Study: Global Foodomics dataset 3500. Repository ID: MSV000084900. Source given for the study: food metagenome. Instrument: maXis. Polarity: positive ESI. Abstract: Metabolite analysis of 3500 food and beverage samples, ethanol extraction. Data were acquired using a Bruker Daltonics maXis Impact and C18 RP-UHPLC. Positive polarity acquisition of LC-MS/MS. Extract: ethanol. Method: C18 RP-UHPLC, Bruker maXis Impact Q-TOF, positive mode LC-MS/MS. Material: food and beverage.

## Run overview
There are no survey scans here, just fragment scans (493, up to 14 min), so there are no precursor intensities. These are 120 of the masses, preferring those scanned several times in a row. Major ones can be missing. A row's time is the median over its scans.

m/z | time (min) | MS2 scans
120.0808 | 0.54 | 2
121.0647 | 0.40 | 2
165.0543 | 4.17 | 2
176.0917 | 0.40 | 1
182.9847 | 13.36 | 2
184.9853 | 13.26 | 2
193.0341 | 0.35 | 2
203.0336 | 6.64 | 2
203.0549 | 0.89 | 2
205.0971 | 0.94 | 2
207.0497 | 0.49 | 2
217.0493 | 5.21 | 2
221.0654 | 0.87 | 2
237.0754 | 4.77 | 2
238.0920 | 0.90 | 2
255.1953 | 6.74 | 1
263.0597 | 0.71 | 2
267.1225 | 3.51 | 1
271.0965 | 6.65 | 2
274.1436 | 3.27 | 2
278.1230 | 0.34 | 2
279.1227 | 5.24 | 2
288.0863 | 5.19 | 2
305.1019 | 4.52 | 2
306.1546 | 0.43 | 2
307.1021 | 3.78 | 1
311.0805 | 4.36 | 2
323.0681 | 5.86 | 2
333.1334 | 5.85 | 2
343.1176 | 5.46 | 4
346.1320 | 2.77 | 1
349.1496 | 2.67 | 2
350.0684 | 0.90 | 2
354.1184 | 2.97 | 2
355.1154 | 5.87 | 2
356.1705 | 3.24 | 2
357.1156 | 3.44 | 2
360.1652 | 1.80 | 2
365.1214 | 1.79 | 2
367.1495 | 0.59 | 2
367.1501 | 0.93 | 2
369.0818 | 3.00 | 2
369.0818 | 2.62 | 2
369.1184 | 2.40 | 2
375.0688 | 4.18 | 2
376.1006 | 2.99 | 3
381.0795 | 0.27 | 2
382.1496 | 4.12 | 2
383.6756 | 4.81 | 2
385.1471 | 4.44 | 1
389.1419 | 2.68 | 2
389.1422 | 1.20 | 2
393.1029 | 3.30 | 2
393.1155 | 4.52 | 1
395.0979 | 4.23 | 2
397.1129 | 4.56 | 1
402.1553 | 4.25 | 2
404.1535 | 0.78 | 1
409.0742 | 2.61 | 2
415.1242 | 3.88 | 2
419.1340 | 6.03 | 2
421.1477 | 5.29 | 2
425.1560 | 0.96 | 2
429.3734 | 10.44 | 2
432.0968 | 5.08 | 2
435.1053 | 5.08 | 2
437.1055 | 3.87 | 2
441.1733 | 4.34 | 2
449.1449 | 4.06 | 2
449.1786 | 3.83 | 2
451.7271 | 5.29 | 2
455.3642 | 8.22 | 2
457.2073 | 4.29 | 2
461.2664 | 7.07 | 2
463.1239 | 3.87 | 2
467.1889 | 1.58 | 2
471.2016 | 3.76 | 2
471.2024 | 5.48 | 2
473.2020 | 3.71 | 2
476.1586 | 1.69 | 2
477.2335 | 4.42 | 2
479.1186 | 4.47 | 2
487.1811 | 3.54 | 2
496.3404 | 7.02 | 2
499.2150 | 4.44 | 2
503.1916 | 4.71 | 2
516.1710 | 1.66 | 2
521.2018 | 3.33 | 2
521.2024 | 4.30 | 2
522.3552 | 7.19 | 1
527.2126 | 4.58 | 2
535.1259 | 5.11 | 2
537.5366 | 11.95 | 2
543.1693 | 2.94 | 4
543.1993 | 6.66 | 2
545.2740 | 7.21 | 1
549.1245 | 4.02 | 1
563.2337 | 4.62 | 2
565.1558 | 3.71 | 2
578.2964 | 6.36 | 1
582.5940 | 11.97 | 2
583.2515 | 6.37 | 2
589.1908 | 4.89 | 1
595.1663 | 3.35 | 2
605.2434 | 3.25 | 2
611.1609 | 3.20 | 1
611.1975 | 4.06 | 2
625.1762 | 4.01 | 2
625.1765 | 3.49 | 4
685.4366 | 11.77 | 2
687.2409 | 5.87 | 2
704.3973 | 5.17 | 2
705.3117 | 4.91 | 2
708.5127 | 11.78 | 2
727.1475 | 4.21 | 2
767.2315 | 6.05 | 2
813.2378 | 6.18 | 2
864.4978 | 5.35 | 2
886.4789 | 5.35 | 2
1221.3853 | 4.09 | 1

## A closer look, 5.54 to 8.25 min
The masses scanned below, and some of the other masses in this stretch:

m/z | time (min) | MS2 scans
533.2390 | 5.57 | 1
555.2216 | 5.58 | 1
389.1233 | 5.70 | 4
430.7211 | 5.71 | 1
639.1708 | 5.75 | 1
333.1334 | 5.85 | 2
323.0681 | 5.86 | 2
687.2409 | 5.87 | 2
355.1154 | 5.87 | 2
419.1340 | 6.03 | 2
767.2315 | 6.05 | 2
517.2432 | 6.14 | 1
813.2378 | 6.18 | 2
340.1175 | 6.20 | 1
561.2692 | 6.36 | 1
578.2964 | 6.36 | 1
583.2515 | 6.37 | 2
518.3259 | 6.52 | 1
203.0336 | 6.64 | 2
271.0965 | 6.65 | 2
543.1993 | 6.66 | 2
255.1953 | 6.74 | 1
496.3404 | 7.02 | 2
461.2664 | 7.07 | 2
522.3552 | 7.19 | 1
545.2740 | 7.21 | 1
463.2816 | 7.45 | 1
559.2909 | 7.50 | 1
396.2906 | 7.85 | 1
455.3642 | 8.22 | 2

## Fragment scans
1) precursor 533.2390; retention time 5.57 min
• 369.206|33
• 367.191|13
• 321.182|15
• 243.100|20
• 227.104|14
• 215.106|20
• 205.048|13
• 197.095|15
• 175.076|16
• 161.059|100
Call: Tentatively Nomilinic acid, CC(=O)OC(CC(=O)O)C1(C)C(C(C)(C)O)CC(=O)C2(C)C1CCC1(C)C(c3ccoc3)OC(=O)C3OC312 or a related isomer (C28H36O10, [M+H]+). (p = 0.51).
Chance of each structure for C28H36O10 [M+H]+:
- 0.29 Nomilinic acid, CC(=O)OC(CC(=O)O)C1(C)C(C(C)(C)O)CC(=O)C2(C)C1CCC1(C)C(c3ccoc3)OC(=O)C3OC312
- 0.06 CC(=O)OC(C)(C)C1C(=O)CC2(C)C(CCC3(C)C(c4ccoc4)OC(=O)C4OC432)C1(C)C(O)CC(=O)O
- 0.05 CC(=O)OC1CC2C(C)(C)OC(=O)CC(O)C2(C)C2C(O)CC3(C)C(c4ccoc4)OC(=O)C4OC43C12C
- 0.60 other

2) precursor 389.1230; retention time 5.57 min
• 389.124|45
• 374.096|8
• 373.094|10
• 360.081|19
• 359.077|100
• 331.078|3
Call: Tentatively COc1ccc(-c2oc3c(OC)c(OC)cc(OC)c3c(=O)c2O)cc1OC or a related isomer (C20H20O8, [M+H]+). (p = 0.51). Likely class: Flavonoids.
Chance of each structure for C20H20O8 [M+H]+:
- 0.24 COc1ccc(-c2oc3c(OC)c(OC)cc(OC)c3c(=O)c2O)cc1OC
- 0.15 5-Hydroxy-3,7,8,3',4'-pentamethoxyflavone, COc1ccc(-c2oc3c(OC)c(OC)cc(O)c3c(=O)c2OC)cc1OC
- 0.61 other

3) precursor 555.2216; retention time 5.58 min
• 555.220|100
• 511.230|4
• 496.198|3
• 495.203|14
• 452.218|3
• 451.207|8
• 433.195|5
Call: Comes out with scan 1, and together they fit one molecule, C28H36O10, as [M+H]+ there and [M+Na]+ here. So this ion is probably C28H36NaO10+.

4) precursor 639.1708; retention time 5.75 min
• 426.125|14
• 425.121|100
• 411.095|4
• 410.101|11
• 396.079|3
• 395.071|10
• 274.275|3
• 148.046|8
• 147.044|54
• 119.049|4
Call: Fragments: 425.121 C23H21O8+, 147.044 C9H7O2+. Tentative composition C32H31O14+. (p = 0.63).
Chance of each structure for C32H30O14 [M+H]+:
- 0.11 COc1cc(-c2oc3cc(=O)cc(O)c-3cc2OC2OC(COC(=O)C=Cc3ccc(O)cc3)C(O)C(O)C2O)cc(OC)c1O
- 0.03 COc1ccc(-c2oc3cc(O)cc(O)c3c(=O)c2OC2OC(COC(=O)C=Cc3ccc(O)cc3)C(O)C(O)C2O)cc1OC
- 0.86 other

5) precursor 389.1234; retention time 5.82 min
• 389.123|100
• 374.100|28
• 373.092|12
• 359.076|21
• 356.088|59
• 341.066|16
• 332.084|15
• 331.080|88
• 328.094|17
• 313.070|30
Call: Formula C20H20O8, ion [M+H]+. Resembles Artemetin (O(C)c1c(OC)cc2oc(-c3ccc(OC)c(OC)c3)c(OC)c(=O)c2c1O) but not peak for peak; possibly an isomer.

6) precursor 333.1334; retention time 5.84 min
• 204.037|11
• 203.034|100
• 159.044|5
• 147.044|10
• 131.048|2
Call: Assigned product ions: 203.034 C11H7O4+, 159.044 C10H7O2+, 147.044 C9H7O2+. Likely formula C18H20O6 ([M+H]+, ion C18H21O6+). (p = 0.99) Likely class: Coumarins and derivatives.

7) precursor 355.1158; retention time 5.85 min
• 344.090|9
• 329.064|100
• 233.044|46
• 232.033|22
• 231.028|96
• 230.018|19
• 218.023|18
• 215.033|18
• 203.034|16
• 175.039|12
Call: Elutes with scan 6, and together they fit one molecule, C18H20O6, as [M+H]+ there and [M+Na]+ here. That would make the ion C18H20NaO6+.

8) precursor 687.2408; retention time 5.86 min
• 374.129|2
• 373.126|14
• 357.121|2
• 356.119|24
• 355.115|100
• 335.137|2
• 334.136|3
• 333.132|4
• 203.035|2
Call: Comes out with scan 6, and together they fit one molecule, C18H20O6, as [M+H]+ there and [2M+Na]+ here. So this ion is probably C36H40NaO12+.

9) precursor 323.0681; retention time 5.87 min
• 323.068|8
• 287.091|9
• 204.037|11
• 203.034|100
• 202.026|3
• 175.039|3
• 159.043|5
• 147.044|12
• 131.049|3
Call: Peaks explained: 287.091 C16H15O5+, 203.034 C11H7O4+, 159.043 C10H7O2+, 147.044 C9H7O2+. Tentatively CC(C)(Cl)C(O)COc1c2ccoc2cc2oc(=O)ccc12 (C16H15ClO5, [M+H]+). (p = 0.56). Likely class: Coumarins and derivatives.
Chance of each structure for C16H15ClO5 [M+H]+:
- 0.56 CC(C)(Cl)C(O)COc1c2ccoc2cc2oc(=O)ccc12
- 0.03 CC(C)(Cl)C(O)COc1coc2cc3oc(=O)ccc3cc12 (in silico)
- 0.41 other

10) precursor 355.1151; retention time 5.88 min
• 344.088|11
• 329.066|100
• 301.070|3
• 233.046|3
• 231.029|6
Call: Elutes with scan 6, and the two masses fit one molecule, C18H20O6, as [M+H]+ there and [M+Na]+ here. The ion is then C18H20NaO6+.

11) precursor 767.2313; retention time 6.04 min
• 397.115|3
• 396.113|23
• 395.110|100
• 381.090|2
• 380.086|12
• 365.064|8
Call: Ion formula C40H40NaO14+; adduct and structure open. (p = 1.00) Likely class: Flavonoids.

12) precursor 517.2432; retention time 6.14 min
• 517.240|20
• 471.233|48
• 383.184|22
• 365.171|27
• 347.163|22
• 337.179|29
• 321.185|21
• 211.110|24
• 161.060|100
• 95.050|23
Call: Losses from the precursor: C6H12O6 to 337.179.

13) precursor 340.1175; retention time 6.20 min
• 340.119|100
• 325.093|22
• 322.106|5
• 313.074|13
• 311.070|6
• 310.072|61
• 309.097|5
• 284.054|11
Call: Ion formula C19H18NO5+; adduct and structure open. (p = 1.00) Likely class: Quinolines and derivatives.

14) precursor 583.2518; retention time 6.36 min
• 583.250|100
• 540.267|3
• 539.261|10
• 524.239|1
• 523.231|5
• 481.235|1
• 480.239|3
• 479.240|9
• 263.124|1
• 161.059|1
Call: Fragments: 539.261 C29H40NaO8+, 479.240 C27H36NaO6+. Likely formula C30H40O10 ([M+Na]+, ion C30H40NaO10+). (p = 0.92)

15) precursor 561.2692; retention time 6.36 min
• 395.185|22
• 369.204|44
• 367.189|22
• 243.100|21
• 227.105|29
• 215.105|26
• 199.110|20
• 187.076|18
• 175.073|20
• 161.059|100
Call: Comes out with scan 14, and the two masses fit one molecule, C30H40O10, as [M+Na]+ there and [M+H]+ here. The ion is then C30H41O10+.

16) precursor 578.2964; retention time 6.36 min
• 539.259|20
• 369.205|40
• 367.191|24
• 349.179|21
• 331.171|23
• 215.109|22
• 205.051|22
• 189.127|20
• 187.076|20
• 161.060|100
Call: Elutes with scan 14, and together they fit one molecule, C30H40O10, as [M+Na]+ there and [M+NH4]+ here. So this ion is probably C30H44NO10+.

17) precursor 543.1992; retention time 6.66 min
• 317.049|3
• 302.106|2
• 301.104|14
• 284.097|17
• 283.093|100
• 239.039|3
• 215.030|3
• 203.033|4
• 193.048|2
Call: Ion formula C30H32NaO8+; adduct and structure open. (p = 0.94)

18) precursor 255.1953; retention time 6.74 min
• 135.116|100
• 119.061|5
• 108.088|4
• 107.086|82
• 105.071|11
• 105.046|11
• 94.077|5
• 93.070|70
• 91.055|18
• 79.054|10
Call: Small ions: 107.086 C8H11+, 93.070 C7H9+, 79.054 C6H7+.

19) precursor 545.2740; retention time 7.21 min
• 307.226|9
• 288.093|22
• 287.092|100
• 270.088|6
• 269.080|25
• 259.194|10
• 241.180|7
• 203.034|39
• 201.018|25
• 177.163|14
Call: Ion formula C30H41O9+; adduct and structure open. (p = 0.95)

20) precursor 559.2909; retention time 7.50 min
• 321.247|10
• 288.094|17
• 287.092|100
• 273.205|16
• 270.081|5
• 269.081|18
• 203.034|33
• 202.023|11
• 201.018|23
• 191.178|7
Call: Unknown.

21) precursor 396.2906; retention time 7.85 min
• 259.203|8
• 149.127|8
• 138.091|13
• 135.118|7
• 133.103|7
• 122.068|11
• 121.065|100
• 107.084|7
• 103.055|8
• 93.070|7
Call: Small ions: 121.065 C8H9O+, 103.055 C8H7+, 93.070 C7H9+.

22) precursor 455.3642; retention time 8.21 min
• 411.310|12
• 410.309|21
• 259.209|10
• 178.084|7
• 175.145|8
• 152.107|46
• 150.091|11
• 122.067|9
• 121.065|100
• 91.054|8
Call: Small ions: 152.107 C9H14NO+, 150.091 C9H12NO+, 121.065 C8H9O+, 91.054 C7H7+. Candidate ion formulas, none certain: C29H47N2O2+ 0.09.

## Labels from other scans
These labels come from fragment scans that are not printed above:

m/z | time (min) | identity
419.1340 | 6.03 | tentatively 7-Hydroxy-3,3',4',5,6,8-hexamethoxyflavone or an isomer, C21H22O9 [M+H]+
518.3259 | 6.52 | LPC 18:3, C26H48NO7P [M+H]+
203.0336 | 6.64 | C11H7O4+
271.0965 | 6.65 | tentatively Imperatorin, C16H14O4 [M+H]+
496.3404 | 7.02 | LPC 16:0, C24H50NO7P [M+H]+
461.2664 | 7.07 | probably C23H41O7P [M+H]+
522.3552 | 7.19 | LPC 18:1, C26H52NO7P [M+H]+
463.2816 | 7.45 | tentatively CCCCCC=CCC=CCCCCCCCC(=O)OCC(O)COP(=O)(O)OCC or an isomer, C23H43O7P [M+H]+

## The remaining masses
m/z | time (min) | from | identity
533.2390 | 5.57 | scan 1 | tentatively Nomilinic acid or an isomer, C28H36O10 [M+H]+
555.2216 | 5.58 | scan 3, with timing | probably [M+Na]+ of the molecule that gives 533.2390 (tentatively Nomilinic acid or an isomer)
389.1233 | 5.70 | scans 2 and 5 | tentatively COc1ccc(-c2oc3c(OC)c(OC)cc(OC)c3c(=O)c2O)cc1OC or an isomer, C20H20O8 [M+H]+
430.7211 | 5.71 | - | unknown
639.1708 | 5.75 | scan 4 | tentatively C32H31O14+
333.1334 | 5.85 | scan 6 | probably C18H20O6 [M+H]+
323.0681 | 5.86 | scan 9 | tentatively CC(C)(Cl)C(O)COc1c2ccoc2cc2oc(=O)ccc12, C16H15ClO5 [M+H]+
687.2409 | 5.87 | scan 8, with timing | probably [2M+Na]+ of the molecule that gives 333.1334 (C18H20O6)
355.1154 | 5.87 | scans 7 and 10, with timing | probably [M+Na]+ of the molecule that gives 333.1334 (C18H20O6)
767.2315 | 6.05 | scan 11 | C40H40NaO14+
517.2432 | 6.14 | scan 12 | unknown
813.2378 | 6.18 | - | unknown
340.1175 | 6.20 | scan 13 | C19H18NO5+
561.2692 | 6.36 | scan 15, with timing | probably [M+H]+ of the molecule that gives 578.2964 (C30H40O10)
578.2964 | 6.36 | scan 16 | probably C30H40O10 [M+NH4]+
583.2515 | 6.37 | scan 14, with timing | probably [M+Na]+ of the molecule that gives 578.2964 (C30H40O10)
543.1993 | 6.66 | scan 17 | C30H32NaO8+
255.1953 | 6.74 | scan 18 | unknown
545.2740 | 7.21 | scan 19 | C30H41O9+
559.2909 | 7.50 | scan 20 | unknown
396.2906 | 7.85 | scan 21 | unknown
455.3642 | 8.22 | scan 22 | unknown

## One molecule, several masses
- At 5.57 min, 2 masses probably come from one molecule, tentatively Nomilinic acid or an isomer (C28H36O10): 533.2390 [M+H]+ and 555.2216 [M+Na]+.
- At 5.85 min, 3 masses probably come from one molecule, C18H20O6: 333.1334 [M+H]+, 355.1154 [M+Na]+ and 687.2409 [2M+Na]+.
- At 6.36 min, 3 masses probably come from one molecule, C30H40O10: 578.2964 [M+NH4]+, 561.2692 [M+H]+ and 583.2515 [M+Na]+.